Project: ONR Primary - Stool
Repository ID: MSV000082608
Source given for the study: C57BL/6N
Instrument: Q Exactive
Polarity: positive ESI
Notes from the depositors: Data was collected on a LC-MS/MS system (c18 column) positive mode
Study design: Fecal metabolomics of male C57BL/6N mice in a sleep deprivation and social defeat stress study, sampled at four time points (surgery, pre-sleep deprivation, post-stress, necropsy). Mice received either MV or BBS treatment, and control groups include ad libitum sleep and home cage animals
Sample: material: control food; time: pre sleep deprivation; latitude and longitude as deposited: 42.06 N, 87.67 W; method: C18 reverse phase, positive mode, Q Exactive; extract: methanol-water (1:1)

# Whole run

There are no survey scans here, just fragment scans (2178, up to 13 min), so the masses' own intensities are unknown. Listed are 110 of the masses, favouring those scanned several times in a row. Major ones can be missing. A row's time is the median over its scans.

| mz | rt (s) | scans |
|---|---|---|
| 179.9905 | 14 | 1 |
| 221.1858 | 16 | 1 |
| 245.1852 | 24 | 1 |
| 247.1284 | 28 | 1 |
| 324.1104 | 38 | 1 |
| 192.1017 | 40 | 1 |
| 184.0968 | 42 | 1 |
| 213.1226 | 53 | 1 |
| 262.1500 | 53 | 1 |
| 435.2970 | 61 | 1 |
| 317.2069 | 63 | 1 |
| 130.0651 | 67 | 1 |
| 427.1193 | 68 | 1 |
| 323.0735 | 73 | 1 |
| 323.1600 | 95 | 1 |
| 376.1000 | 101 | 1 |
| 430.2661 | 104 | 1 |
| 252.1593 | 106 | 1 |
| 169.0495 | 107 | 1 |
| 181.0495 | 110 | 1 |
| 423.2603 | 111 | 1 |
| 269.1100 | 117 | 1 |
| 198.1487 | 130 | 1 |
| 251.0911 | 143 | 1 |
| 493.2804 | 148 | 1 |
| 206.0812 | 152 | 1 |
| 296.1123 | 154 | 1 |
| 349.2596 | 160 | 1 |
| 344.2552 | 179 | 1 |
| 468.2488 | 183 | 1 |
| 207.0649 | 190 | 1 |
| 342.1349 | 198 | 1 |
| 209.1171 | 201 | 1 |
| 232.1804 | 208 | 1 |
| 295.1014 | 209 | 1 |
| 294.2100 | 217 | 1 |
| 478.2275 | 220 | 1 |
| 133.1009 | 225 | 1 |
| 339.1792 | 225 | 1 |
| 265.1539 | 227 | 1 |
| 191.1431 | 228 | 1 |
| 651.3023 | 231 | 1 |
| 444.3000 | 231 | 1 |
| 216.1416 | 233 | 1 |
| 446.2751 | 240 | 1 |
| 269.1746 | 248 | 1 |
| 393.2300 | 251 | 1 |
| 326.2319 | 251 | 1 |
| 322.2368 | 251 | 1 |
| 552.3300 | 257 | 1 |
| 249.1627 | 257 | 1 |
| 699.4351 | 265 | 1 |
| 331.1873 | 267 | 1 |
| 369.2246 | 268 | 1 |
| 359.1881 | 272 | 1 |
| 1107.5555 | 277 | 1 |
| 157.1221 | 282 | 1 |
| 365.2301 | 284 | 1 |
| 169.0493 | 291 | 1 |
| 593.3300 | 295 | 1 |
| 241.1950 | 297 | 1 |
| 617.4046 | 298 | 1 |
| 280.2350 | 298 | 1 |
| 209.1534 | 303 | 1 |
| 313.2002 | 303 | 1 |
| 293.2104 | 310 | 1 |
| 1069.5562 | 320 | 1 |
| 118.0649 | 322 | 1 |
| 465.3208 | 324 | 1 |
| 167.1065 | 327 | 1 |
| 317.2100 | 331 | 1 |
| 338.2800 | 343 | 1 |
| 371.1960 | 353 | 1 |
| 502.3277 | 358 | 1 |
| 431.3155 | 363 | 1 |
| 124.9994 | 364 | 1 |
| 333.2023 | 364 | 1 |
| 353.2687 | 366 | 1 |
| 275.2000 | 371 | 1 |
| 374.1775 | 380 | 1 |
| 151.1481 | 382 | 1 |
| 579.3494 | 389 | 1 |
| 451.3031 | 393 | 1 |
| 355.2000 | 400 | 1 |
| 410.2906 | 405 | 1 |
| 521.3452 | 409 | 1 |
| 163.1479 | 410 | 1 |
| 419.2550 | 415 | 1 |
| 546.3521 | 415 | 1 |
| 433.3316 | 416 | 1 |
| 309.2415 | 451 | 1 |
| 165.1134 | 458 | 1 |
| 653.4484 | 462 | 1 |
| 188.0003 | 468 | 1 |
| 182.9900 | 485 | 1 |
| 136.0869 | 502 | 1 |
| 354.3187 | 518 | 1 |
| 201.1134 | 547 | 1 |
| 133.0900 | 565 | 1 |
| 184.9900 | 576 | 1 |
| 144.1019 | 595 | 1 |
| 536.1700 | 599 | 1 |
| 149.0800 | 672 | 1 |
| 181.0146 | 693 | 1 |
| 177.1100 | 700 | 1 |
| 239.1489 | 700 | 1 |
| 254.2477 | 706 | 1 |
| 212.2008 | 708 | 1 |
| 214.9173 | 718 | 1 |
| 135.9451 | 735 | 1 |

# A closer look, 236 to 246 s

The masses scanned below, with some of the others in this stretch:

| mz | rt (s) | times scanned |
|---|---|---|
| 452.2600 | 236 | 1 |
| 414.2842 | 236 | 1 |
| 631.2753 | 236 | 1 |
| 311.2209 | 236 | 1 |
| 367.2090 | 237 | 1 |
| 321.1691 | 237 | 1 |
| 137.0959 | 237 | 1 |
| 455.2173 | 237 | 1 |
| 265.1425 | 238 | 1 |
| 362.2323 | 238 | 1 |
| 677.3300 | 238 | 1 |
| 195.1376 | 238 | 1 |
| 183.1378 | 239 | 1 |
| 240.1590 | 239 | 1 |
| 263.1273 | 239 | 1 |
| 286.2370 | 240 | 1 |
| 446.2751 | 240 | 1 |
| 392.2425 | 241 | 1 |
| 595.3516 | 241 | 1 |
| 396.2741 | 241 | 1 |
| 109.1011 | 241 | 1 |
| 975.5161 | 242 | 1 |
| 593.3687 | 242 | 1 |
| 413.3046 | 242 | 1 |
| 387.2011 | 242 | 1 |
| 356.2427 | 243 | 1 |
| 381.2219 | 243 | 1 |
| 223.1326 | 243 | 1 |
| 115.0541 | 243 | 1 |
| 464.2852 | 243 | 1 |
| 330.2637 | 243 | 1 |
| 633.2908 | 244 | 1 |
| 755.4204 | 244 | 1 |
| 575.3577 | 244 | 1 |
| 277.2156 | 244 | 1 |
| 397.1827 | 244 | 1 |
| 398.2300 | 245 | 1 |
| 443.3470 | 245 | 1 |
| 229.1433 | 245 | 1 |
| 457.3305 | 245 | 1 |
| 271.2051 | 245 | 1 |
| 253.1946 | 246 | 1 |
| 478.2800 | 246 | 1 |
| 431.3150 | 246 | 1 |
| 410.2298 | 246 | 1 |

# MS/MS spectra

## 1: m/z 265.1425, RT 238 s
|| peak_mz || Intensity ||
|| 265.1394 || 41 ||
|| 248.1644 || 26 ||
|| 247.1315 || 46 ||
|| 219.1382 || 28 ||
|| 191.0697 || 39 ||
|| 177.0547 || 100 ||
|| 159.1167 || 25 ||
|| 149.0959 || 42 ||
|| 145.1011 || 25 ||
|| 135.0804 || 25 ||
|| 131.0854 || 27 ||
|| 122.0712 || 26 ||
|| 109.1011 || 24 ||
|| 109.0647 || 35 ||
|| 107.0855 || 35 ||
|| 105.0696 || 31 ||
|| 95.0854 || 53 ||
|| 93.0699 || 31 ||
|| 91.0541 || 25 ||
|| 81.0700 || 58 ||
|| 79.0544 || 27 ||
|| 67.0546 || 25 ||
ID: Losses from the precursor: H2O to 247.1315, CH2O2 to 219.1382. Small ions: 159.1167 C12H15+, 149.0959 C10H13O+, 145.1011 C11H13+, 135.0804 C9H11O+, 131.0854 C10H11+, 122.0712 C6H8N3+, 109.1011 C8H13+, 109.0647 C7H9O+, 107.0855 C8H11+, 105.0696 C8H9+, 95.0854 C7H11+, 93.0699 C7H9+, 91.0541 C7H7+, 81.0700 C6H9+, 79.0544 C6H7+, 67.0546 C5H7+. Commonly read as 91.0541 (benzyl or tropylium), though other structures fit.

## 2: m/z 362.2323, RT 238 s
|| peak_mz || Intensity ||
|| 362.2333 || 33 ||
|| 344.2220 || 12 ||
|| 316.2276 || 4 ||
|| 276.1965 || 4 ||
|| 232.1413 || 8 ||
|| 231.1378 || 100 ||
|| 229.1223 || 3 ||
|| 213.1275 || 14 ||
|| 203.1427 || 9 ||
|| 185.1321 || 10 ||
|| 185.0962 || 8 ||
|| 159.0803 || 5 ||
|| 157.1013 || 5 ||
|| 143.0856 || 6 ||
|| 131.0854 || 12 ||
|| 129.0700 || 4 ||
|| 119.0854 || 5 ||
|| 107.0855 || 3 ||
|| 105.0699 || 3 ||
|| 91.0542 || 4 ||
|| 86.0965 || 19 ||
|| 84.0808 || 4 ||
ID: Likely formula C21H31NO4 ([M+H]+, ion C21H32NO4+). Estimated probability 0.78.
Fragment ions:
- 362.2333 C21H32NO4+ precursor
- 344.2220 C21H30NO3+ (H2O lost)
- 316.2276 C20H30NO2+ (CH2O2 lost)
- 231.1378 C15H19O2+
- 213.1275 C15H17O+
- 203.1427 C14H19O+
- 185.1321 C14H17+
- 185.0962 C13H13O+
- 159.0803 C11H11O+
- 157.1013 C12H13+
- 143.0856 C11H11+
- 131.0854 C10H11+
- 119.0854 C9H11+
- 86.0965 C5H12N+

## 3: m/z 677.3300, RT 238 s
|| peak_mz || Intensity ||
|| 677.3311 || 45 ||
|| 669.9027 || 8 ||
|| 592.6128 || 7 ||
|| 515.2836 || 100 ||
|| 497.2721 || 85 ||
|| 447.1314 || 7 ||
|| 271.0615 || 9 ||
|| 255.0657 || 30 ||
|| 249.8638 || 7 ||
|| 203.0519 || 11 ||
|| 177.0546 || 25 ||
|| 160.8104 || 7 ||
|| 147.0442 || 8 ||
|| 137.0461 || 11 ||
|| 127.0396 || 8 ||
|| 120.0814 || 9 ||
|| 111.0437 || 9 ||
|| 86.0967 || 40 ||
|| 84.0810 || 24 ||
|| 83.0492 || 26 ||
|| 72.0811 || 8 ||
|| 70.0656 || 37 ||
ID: Small ions: 137.0461 C5H5N4O+, 111.0437 C6H7O2+, 86.0967 C5H12N+, 84.0810 C5H10N+, 83.0492 C5H7O+, 72.0811 C4H10N+, 70.0656 C4H8N+. Commonly read as 86.0967 (leucine or isoleucine immonium), 84.0810 (lysine or pipecolate immonium), 70.0656 (proline immonium), though other structures fit.

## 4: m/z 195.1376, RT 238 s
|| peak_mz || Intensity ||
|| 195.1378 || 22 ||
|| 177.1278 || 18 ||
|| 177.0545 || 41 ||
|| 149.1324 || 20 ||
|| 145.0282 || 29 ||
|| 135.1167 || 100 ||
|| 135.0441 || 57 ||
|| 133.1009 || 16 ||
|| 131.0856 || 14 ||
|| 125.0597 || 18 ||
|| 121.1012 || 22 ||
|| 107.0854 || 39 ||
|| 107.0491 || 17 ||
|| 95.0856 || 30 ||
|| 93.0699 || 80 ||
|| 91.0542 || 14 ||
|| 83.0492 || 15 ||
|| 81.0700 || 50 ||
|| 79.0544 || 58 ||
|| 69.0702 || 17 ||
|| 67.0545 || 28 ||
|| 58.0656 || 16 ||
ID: The ion is C12H19O2+. Estimated probability 1.00.
Fragment ions:
- 195.1378 C12H19O2+ precursor
- 177.1278 C12H17O+ (H2O lost)
- 149.1324 C11H17+ (CH2O2 lost)
- 135.1167 C10H15+ (C2H4O2 lost)
- 133.1009 C10H13+ (C2H6O2 lost)
- 131.0856 C10H11+
- 125.0597 C7H9O2+ (C5H10 lost)
- 121.1012 C9H13+ (C3H6O2 lost)
- 107.0854 C8H11+ (C4H8O2 lost)
- 107.0491 C7H7O+ (C5H12O lost)
- 95.0856 C7H11+
- 93.0699 C7H9+
- 91.0542 C7H7+
- 83.0492 C5H7O+
- 81.0700 C6H9+
- 79.0544 C6H7+
- 69.0702 C5H9+
- 67.0545 C5H7+

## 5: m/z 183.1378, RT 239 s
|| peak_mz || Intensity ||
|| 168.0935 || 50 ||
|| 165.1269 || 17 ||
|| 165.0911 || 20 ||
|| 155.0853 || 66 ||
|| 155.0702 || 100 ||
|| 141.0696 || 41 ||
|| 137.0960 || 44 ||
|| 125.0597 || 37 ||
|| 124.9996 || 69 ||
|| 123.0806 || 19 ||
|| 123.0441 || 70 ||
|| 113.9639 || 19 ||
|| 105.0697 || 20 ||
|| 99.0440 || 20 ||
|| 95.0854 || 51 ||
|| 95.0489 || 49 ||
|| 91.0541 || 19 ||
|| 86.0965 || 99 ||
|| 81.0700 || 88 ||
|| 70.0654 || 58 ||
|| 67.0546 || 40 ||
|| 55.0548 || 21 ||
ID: Losses from the precursor: H2O to 165.1269, C2H6O to 137.0960. Small ions: 165.1269 C11H17O+, 137.0960 C9H13O+, 125.0597 C7H9O2+, 123.0806 C8H11O+, 99.0440 C5H7O2+, 95.0854 C7H11+, 95.0489 C6H7O+, 81.0700 C6H9+, 67.0546 C5H7+, 55.0548 C4H7+.

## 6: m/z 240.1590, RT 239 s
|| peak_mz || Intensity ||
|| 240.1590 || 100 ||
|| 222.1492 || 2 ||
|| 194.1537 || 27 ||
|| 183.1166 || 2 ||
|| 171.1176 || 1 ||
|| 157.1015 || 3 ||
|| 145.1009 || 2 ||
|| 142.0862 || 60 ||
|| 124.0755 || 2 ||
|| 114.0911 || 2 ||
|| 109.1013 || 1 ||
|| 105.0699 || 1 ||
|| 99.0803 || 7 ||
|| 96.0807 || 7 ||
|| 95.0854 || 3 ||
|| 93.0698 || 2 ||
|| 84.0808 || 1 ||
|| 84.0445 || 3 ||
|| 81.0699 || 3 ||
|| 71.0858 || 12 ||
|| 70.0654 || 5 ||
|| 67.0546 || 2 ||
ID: The ion is C13H22NO3+. Estimated probability 1.00. Likely class: Carboxylic acids and derivatives.
Fragment ions:
- 240.1590 C13H22NO3+ precursor
- 194.1537 C12H20NO+ (CH2O2 lost)
- 157.1015 C12H13+
- 142.0862 C7H12NO2+ (C6H10O lost)
- 114.0911 C6H12NO+
- 99.0803 C6H11O+
- 96.0807 C6H10N+
- 95.0854 C7H11+
- 84.0445 C4H6NO+
- 81.0699 C6H9+
- 71.0858 C5H11+
- 70.0654 C4H8N+

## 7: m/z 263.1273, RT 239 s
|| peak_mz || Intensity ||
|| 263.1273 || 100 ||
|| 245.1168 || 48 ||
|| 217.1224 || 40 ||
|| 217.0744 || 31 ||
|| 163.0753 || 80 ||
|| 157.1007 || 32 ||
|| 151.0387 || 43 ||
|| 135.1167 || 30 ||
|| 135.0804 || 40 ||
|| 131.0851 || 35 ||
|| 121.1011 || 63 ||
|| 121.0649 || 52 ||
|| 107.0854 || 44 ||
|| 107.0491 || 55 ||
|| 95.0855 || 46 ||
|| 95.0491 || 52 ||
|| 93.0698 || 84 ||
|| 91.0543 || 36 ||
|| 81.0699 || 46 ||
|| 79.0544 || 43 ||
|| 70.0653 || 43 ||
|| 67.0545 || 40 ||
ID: Losses from the precursor: H2O to 245.1168, CH2O2 to 217.1224, C5H8O4 to 131.0851. Small ions: 157.1007 C12H13+, 135.1167 C10H15+, 135.0804 C9H11O+, 131.0851 C10H11+, 121.1011 C9H13+, 121.0649 C8H9O+, 107.0854 C8H11+, 107.0491 C7H7O+, 95.0855 C7H11+, 95.0491 C6H7O+, 93.0698 C7H9+, 91.0543 C7H7+, 81.0699 C6H9+, 79.0544 C6H7+, 70.0653 C4H8N+, 67.0545 C5H7+. Commonly read as 91.0543 (benzyl or tropylium), 70.0653 (proline immonium), though other structures fit.

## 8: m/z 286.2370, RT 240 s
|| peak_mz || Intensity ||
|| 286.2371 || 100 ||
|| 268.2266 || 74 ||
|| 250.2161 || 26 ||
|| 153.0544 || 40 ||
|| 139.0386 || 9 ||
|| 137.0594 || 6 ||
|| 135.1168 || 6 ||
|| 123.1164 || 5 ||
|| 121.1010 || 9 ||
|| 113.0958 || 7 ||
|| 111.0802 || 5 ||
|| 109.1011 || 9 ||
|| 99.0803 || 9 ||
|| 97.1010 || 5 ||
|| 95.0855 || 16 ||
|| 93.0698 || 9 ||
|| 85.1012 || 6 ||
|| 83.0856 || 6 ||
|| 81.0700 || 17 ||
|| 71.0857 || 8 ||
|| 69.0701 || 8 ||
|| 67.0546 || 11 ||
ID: The ion is C16H32NO3+. Estimated probability 0.96.
Fragment ions:
- 286.2371 C16H32NO3+ precursor
- 268.2266 C16H30NO2+ (H2O lost)
- 250.2161 C16H28NO+ (2 H2O lost)
- 137.0594 C8H9O2+
- 135.1168 C10H15+
- 123.1164 C9H15+
- 121.1010 C9H13+
- 113.0958 C7H13O+
- 111.0802 C7H11O+
- 109.1011 C8H13+
- 99.0803 C6H11O+
- 97.1010 C7H13+
- 95.0855 C7H11+
- 93.0698 C7H9+
- 85.1012 C6H13+
- 83.0856 C6H11+
- 81.0700 C6H9+
- 71.0857 C5H11+
- 69.0701 C5H9+
- 67.0546 C5H7+

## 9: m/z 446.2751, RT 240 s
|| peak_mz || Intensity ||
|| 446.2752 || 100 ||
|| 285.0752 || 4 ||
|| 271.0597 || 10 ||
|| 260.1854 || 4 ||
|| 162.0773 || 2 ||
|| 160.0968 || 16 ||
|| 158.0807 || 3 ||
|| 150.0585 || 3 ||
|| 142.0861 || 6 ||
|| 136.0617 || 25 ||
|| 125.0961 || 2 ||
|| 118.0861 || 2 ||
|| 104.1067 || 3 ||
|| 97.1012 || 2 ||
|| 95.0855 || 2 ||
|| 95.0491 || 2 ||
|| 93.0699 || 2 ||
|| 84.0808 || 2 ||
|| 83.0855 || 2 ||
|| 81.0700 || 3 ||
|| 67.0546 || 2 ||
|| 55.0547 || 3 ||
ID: Tentative composition C23H36N5O4+. This ion alone may not settle the call. Estimated probability 0.67.
Fragment ions:
- 446.2752 C23H36N5O4+ precursor
- 260.1854 C13H26NO4+
- 162.0773 C7H8N5+
- 160.0968 C7H14NO3+
- 158.0807 C7H12NO3+
- 142.0861 C7H12NO2+
- 136.0617 C5H6N5+
- 125.0961 C8H13O+
- 118.0861 C5H12NO2+
- 104.1067 C5H14NO+
- 97.1012 C7H13+
- 95.0855 C7H11+
- 95.0491 C6H7O+
- 93.0699 C7H9+
- 84.0808 C5H10N+
- 83.0855 C6H11+
- 81.0700 C6H9+
- 67.0546 C5H7+
- 55.0547 C4H7+

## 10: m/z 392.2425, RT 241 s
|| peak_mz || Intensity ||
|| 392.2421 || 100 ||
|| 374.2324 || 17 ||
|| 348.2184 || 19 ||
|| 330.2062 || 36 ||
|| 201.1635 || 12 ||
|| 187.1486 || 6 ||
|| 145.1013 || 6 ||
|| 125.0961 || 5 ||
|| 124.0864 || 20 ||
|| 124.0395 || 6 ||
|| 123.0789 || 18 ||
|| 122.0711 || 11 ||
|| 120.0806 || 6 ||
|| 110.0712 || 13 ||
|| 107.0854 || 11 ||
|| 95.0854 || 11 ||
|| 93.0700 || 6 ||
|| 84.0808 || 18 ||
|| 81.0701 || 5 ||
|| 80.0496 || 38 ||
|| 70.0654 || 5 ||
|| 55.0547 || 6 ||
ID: Tentative composition C22H34NO5+. This scan alone may not settle the call. Estimated probability 0.89.
Fragment ions:
- 392.2421 C22H34NO5+ precursor
- 374.2324 C22H32NO4+ (H2O lost)
- 330.2062 C20H28NO3+ (C2H6O2 lost)
- 201.1635 C15H21+
- 187.1486 C14H19+
- 145.1013 C11H13+
- 125.0961 C8H13O+
- 124.0395 C6H6NO2+
- 120.0806 C8H10N+
- 107.0854 C8H11+
- 95.0854 C7H11+
- 93.0700 C7H9+
- 84.0808 C5H10N+
- 81.0701 C6H9+
- 80.0496 C5H6N+
- 70.0654 C4H8N+
- 55.0547 C4H7+

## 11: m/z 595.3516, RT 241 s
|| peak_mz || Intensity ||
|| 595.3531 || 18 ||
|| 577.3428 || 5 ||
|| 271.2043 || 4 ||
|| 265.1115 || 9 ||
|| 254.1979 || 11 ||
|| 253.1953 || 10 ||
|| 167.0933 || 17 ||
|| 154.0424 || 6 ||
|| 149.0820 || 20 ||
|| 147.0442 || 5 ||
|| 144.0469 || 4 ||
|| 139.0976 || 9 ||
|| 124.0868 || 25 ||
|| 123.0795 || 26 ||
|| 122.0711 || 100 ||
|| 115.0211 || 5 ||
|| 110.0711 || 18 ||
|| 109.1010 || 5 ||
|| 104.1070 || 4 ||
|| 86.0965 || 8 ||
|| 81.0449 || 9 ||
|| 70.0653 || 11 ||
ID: Small ions: 149.0820 C7H9N4+, 139.0976 C6H11N4+, 124.0868 C6H10N3+, 122.0711 C6H8N3+, 110.0711 C5H8N3+, 86.0965 C5H12N+, 81.0449 C4H5N2+, 70.0653 C4H8N+. Commonly read as 110.0711 (histidine immonium), though other structures fit.

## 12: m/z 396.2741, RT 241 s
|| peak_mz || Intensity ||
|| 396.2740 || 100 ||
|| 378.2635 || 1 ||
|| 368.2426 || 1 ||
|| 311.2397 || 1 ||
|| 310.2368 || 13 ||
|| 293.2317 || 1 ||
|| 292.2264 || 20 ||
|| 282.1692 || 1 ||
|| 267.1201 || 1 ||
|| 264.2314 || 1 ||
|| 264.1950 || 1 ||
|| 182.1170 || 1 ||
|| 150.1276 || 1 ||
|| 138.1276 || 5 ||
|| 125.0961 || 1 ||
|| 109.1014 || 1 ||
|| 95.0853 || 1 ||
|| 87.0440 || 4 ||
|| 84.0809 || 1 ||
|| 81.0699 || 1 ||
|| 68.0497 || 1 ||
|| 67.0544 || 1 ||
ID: Tentative composition C22H38NO5+. Estimated probability 0.77.
Fragment ions:
- 396.2740 C22H38NO5+ precursor
- 378.2635 C22H36NO4+ (H2O lost)
- 368.2426 C20H34NO5+ (C2H4 lost)
- 310.2368 C18H32NO3+ (C4H6O2 lost)
- 292.2264 C18H30NO2+
- 264.1950 C16H26NO2+
- 138.1276 C9H16N+
- 109.1014 C8H13+
- 95.0853 C7H11+
- 87.0440 C4H7O2+
- 84.0809 C5H10N+
- 68.0497 C4H6N+
- 67.0544 C5H7+

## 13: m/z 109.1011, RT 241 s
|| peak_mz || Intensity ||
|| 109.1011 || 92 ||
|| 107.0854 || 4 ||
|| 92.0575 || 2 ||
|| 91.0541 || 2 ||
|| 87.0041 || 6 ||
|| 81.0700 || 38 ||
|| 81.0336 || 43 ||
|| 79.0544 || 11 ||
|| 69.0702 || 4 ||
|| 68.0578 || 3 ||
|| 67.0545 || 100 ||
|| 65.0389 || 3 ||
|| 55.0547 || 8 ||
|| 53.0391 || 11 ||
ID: The ion is C8H13+. May be an in-source fragment. Estimated probability 1.00.
Fragment ions:
- 109.1011 C8H13+ precursor
- 81.0700 C6H9+ (C2H4 lost)
- 79.0544 C6H7+ (C2H6 lost)
- 69.0702 C5H9+ (C3H4 lost)
- 67.0545 C5H7+ (C3H6 lost)
- 55.0547 C4H7+ (C4H6 lost)
- 53.0391 C4H5+ (C4H8 lost)

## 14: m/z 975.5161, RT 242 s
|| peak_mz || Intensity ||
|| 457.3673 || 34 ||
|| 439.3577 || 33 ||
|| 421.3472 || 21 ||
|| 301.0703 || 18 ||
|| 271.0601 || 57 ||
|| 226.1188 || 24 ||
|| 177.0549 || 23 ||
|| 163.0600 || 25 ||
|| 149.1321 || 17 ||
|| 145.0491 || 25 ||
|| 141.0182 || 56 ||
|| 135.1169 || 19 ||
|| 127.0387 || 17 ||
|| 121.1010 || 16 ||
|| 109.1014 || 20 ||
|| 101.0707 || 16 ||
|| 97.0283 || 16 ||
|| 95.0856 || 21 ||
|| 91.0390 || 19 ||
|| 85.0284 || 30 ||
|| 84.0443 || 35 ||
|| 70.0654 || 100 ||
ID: Small ions: 163.0600 C6H11O5+, 149.1321 C11H17+, 141.0182 C6H5O4+, 135.1169 C10H15+, 127.0387 C6H7O3+, 121.1010 C9H13+, 109.1014 C8H13+, 101.0707 C4H9N2O+, 97.0283 C5H5O2+, 95.0856 C7H11+, 91.0390 C3H7O3+, 85.0284 C4H5O2+, 84.0443 C4H6NO+, 70.0654 C4H8N+. Commonly read as 163.0600 (hexose oxonium), 84.0443 (glutamate or glutamine fragment), 70.0654 (proline immonium), though other structures fit.

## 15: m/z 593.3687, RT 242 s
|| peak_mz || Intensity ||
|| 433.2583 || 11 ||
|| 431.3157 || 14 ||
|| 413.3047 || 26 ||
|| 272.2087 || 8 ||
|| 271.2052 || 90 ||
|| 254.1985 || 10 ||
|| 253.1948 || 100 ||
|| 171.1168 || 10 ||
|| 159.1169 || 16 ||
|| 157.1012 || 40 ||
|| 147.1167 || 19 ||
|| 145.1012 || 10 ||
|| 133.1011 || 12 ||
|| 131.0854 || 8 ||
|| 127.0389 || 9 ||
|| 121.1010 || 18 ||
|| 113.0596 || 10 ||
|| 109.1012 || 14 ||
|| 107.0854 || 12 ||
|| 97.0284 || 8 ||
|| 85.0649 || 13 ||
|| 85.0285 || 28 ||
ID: Likely formula C33H52O9 ([M+H]+, ion C33H53O9+). Estimated probability 0.99. Likely class: Steroids and steroid derivatives.
Fragment ions:
- 433.2583 C25H37O6+
- 431.3157 C27H43O4+
- 413.3047 C27H41O3+
- 271.2052 C19H27O+
- 253.1948 C19H25+
- 171.1168 C13H15+
- 159.1169 C12H15+
- 157.1012 C12H13+
- 147.1167 C11H15+
- 145.1012 C11H13+
- 133.1011 C10H13+
- 131.0854 C10H11+
- 127.0389 C6H7O3+
- 121.1010 C9H13+
- 113.0596 C6H9O2+
- 109.1012 C8H13+
- 107.0854 C8H11+
- 97.0284 C5H5O2+
- 85.0649 C5H9O+
- 85.0285 C4H5O2+

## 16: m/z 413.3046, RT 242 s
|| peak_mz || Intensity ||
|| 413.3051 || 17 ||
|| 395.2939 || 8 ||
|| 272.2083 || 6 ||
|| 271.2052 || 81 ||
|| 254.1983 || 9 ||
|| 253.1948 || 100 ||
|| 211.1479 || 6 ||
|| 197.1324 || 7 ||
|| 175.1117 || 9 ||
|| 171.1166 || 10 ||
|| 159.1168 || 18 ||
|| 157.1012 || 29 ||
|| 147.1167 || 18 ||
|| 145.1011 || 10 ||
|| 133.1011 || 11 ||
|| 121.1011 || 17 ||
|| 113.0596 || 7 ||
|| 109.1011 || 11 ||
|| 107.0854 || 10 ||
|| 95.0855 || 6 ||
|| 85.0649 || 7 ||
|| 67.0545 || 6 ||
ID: The ion is C27H41O3+. Estimated probability 0.99. Likely class: Steroids and steroid derivatives.
Fragment ions:
- 413.3051 C27H41O3+ precursor
- 395.2939 C27H39O2+ (H2O lost)
- 271.2052 C19H27O+
- 253.1948 C19H25+
- 211.1479 C16H19+
- 197.1324 C15H17+
- 175.1117 C12H15O+
- 171.1166 C13H15+
- 159.1168 C12H15+
- 157.1012 C12H13+
- 147.1167 C11H15+
- 145.1011 C11H13+
- 133.1011 C10H13+
- 121.1011 C9H13+
- 113.0596 C6H9O2+
- 109.1011 C8H13+
- 107.0854 C8H11+
- 95.0855 C7H11+
- 85.0649 C5H9O+
- 67.0545 C5H7+

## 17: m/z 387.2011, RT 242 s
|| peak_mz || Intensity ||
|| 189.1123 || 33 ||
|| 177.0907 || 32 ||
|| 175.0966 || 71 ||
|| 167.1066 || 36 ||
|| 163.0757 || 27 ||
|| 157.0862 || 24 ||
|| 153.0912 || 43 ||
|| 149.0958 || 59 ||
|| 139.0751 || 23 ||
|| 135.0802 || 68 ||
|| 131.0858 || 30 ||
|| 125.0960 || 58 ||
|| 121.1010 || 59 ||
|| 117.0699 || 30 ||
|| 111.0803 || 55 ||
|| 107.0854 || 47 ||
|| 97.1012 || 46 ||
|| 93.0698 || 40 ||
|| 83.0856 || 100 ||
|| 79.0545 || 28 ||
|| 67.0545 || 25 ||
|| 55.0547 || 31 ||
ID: Likely formula C19H30O8 ([M+H]+, ion C19H31O8+). Estimated probability 0.82.
Fragment ions:
- 189.1123 C9H17O4+
- 177.0907 C11H13O2+
- 175.0966 C8H15O4+
- 167.1066 C10H15O2+
- 163.0757 C10H11O2+
- 157.0862 C8H13O3+
- 153.0912 C9H13O2+
- 149.0958 C10H13O+
- 139.0751 C8H11O2+
- 135.0802 C9H11O+
- 131.0858 C10H11+
- 125.0960 C8H13O+
- 121.1010 C9H13+
- 117.0699 C9H9+
- 111.0803 C7H11O+
- 107.0854 C8H11+
- 97.1012 C7H13+
- 93.0698 C7H9+
- 83.0856 C6H11+
- 79.0545 C6H7+
- 67.0545 C5H7+
- 55.0547 C4H7+

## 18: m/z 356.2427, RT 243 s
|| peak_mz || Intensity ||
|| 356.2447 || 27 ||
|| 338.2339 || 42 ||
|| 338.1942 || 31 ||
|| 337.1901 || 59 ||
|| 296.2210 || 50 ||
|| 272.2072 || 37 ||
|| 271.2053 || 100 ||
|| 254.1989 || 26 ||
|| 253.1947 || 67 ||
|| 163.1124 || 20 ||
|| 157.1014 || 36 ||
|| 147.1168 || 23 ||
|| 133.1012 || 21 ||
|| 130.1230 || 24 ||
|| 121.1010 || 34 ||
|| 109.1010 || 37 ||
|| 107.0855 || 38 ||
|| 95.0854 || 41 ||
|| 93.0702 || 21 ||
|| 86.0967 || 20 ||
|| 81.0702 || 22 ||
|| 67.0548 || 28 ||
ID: Tentative composition C19H34NO5+. Estimated probability 0.70.
Fragment ions:
- 356.2447 C19H34NO5+ precursor
- 296.2210 C17H30NO3+ (C2H4O2 lost)
- 163.1124 C11H15O+
- 157.1014 C12H13+
- 147.1168 C11H15+
- 133.1012 C10H13+
- 130.1230 C7H16NO+
- 121.1010 C9H13+
- 109.1010 C8H13+
- 107.0855 C8H11+
- 95.0854 C7H11+
- 93.0702 C7H9+
- 86.0967 C5H12N+
- 81.0702 C6H9+
- 67.0548 C5H7+

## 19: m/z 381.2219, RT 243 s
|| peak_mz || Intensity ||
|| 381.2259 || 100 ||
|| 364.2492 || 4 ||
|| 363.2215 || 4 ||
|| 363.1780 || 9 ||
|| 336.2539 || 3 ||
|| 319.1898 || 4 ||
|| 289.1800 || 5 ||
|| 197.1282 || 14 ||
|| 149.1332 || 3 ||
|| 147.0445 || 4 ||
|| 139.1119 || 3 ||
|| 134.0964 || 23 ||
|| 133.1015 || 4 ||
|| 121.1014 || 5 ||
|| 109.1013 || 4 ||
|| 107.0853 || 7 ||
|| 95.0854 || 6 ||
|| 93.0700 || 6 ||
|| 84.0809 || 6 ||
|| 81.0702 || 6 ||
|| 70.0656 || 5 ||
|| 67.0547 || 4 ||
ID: Small ions: 139.1119 C9H15O+, 134.0964 C9H12N+, 133.1015 C10H13+, 121.1014 C9H13+, 109.1013 C8H13+, 107.0853 C8H11+, 95.0854 C7H11+, 93.0700 C7H9+, 84.0809 C5H10N+, 81.0702 C6H9+, 70.0656 C4H8N+, 67.0547 C5H7+. Commonly read as 84.0809 (lysine or pipecolate immonium), 70.0656 (proline immonium), though other structures fit.

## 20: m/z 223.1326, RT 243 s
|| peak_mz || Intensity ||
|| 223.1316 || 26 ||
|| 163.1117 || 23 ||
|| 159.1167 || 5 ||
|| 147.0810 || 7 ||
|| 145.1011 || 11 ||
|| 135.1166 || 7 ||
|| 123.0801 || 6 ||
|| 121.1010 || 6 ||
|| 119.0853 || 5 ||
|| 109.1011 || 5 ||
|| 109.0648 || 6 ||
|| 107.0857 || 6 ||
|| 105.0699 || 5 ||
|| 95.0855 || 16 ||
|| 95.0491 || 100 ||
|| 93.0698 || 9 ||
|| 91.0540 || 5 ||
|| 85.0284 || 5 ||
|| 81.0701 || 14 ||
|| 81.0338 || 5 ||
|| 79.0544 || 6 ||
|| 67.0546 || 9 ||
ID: The ion is C13H19O3+. Estimated probability 0.99.
Fragment ions:
- 223.1316 C13H19O3+ precursor
- 163.1117 C11H15O+ (C2H4O2 lost)
- 159.1167 C12H15+ (CH2O2 + H2O lost)
- 147.0810 C10H11O+ (C3H8O2 lost)
- 145.1011 C11H13+ (C2H6O3 lost)
- 135.1166 C10H15+ (C3H4O3 lost)
- 123.0801 C8H11O+
- 121.1010 C9H13+
- 119.0853 C9H11+
- 109.1011 C8H13+
- 109.0648 C7H9O+
- 107.0857 C8H11+
- 105.0699 C8H9+
- 95.0855 C7H11+
- 95.0491 C6H7O+
- 93.0698 C7H9+
- 91.0540 C7H7+
- 85.0284 C4H5O2+
- 81.0701 C6H9+
- 81.0338 C5H5O+
- 79.0544 C6H7+
- 67.0546 C5H7+

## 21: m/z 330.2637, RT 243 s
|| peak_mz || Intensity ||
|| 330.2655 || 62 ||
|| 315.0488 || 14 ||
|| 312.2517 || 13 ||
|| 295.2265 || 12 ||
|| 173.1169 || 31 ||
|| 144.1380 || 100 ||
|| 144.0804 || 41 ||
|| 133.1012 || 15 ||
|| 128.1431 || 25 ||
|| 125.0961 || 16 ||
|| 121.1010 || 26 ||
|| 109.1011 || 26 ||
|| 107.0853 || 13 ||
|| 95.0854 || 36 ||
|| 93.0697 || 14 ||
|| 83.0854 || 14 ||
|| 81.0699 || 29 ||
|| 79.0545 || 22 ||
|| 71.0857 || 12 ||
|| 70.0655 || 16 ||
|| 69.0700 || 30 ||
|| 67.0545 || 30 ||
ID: The ion is C18H36NO4+. Estimated probability 1.00.
Fragment ions:
- 330.2655 C18H36NO4+ precursor
- 295.2265 C18H31O3+ (H2O + NH3 lost)
- 173.1169 C9H17O3+
- 133.1012 C10H13+
- 125.0961 C8H13O+
- 121.1010 C9H13+
- 109.1011 C8H13+
- 107.0853 C8H11+
- 95.0854 C7H11+
- 93.0697 C7H9+
- 83.0854 C6H11+
- 81.0699 C6H9+
- 79.0545 C6H7+
- 71.0857 C5H11+
- 69.0700 C5H9+
- 67.0545 C5H7+

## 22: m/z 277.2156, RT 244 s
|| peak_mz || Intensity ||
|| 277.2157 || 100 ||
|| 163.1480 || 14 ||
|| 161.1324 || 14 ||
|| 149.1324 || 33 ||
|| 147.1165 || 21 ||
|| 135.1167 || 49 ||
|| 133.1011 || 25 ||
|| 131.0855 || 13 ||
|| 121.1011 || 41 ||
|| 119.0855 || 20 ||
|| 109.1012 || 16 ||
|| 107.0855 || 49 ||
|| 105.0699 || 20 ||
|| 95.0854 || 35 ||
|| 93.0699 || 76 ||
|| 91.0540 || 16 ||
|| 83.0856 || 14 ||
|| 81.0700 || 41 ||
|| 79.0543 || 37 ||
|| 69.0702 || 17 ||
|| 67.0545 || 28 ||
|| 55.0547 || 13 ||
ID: The ion is C18H29O2+. Estimated probability 1.00.
Fragment ions:
- 277.2157 C18H29O2+ precursor
- 163.1480 C12H19+
- 161.1324 C12H17+
- 149.1324 C11H17+
- 147.1165 C11H15+
- 135.1167 C10H15+
- 133.1011 C10H13+
- 131.0855 C10H11+
- 121.1011 C9H13+
- 119.0855 C9H11+
- 109.1012 C8H13+
- 107.0855 C8H11+
- 105.0699 C8H9+
- 95.0854 C7H11+
- 93.0699 C7H9+
- 91.0540 C7H7+
- 83.0856 C6H11+
- 81.0700 C6H9+
- 79.0543 C6H7+
- 69.0702 C5H9+
- 67.0545 C5H7+
- 55.0547 C4H7+

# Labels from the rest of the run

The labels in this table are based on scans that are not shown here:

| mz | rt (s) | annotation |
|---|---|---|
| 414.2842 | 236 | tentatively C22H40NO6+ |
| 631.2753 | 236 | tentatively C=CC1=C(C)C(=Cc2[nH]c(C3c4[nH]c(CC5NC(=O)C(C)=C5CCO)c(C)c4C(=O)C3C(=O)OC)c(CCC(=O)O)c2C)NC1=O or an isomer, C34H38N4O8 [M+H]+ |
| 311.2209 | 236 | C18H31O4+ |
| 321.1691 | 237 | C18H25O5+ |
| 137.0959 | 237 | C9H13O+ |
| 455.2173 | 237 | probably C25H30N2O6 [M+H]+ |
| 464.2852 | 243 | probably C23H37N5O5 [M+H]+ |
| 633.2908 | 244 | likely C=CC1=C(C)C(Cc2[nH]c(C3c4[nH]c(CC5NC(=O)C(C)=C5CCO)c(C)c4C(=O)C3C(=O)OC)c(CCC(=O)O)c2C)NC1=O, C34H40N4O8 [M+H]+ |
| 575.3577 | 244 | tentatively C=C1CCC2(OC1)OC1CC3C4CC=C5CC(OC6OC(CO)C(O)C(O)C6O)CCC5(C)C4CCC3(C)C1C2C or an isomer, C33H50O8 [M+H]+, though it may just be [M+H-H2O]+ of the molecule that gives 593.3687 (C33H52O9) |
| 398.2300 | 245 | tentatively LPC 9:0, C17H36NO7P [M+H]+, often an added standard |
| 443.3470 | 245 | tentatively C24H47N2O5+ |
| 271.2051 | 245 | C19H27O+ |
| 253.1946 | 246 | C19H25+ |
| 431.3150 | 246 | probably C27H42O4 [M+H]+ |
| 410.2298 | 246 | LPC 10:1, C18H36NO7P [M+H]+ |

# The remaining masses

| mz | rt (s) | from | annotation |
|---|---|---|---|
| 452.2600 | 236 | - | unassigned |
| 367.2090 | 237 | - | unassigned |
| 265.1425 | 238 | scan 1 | unassigned |
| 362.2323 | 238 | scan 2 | probably C21H31NO4 [M+H]+ |
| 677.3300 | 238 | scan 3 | unassigned |
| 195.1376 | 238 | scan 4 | C12H19O2+ |
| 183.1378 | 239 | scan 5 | unassigned |
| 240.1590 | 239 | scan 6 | C13H22NO3+ |
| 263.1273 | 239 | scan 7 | unassigned |
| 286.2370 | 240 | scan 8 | C16H32NO3+ |
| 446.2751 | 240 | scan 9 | tentatively C23H36N5O4+ |
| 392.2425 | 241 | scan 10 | tentatively C22H34NO5+ |
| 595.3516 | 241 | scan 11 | unassigned |
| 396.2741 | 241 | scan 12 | tentatively C22H38NO5+ |
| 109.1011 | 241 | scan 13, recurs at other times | C8H13+ (perhaps background, or a peak's tail) |
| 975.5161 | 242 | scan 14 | unassigned |
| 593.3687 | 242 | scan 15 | probably C33H52O9 [M+H]+ |
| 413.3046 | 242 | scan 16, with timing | probably [M+H-H2O]+ of the molecule that gives 431.3150 (C27H42O4) |
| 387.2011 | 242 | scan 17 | probably C19H30O8 [M+H]+ |
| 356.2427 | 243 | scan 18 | tentatively C19H34NO5+ |
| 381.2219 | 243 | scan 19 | unassigned |
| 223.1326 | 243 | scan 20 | C13H19O3+ |
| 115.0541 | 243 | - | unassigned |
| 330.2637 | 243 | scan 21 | C18H36NO4+ |
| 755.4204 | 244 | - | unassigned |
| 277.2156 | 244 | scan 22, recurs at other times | C18H29O2+ (perhaps background, or a peak's tail) |
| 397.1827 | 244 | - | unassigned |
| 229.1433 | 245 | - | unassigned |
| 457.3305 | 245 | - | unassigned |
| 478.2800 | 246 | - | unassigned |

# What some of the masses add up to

- At 246 s, 2 masses probably come from one molecule, C27H42O4: 431.3150 [M+H]+ and 413.3046 [M+H-H2O]+.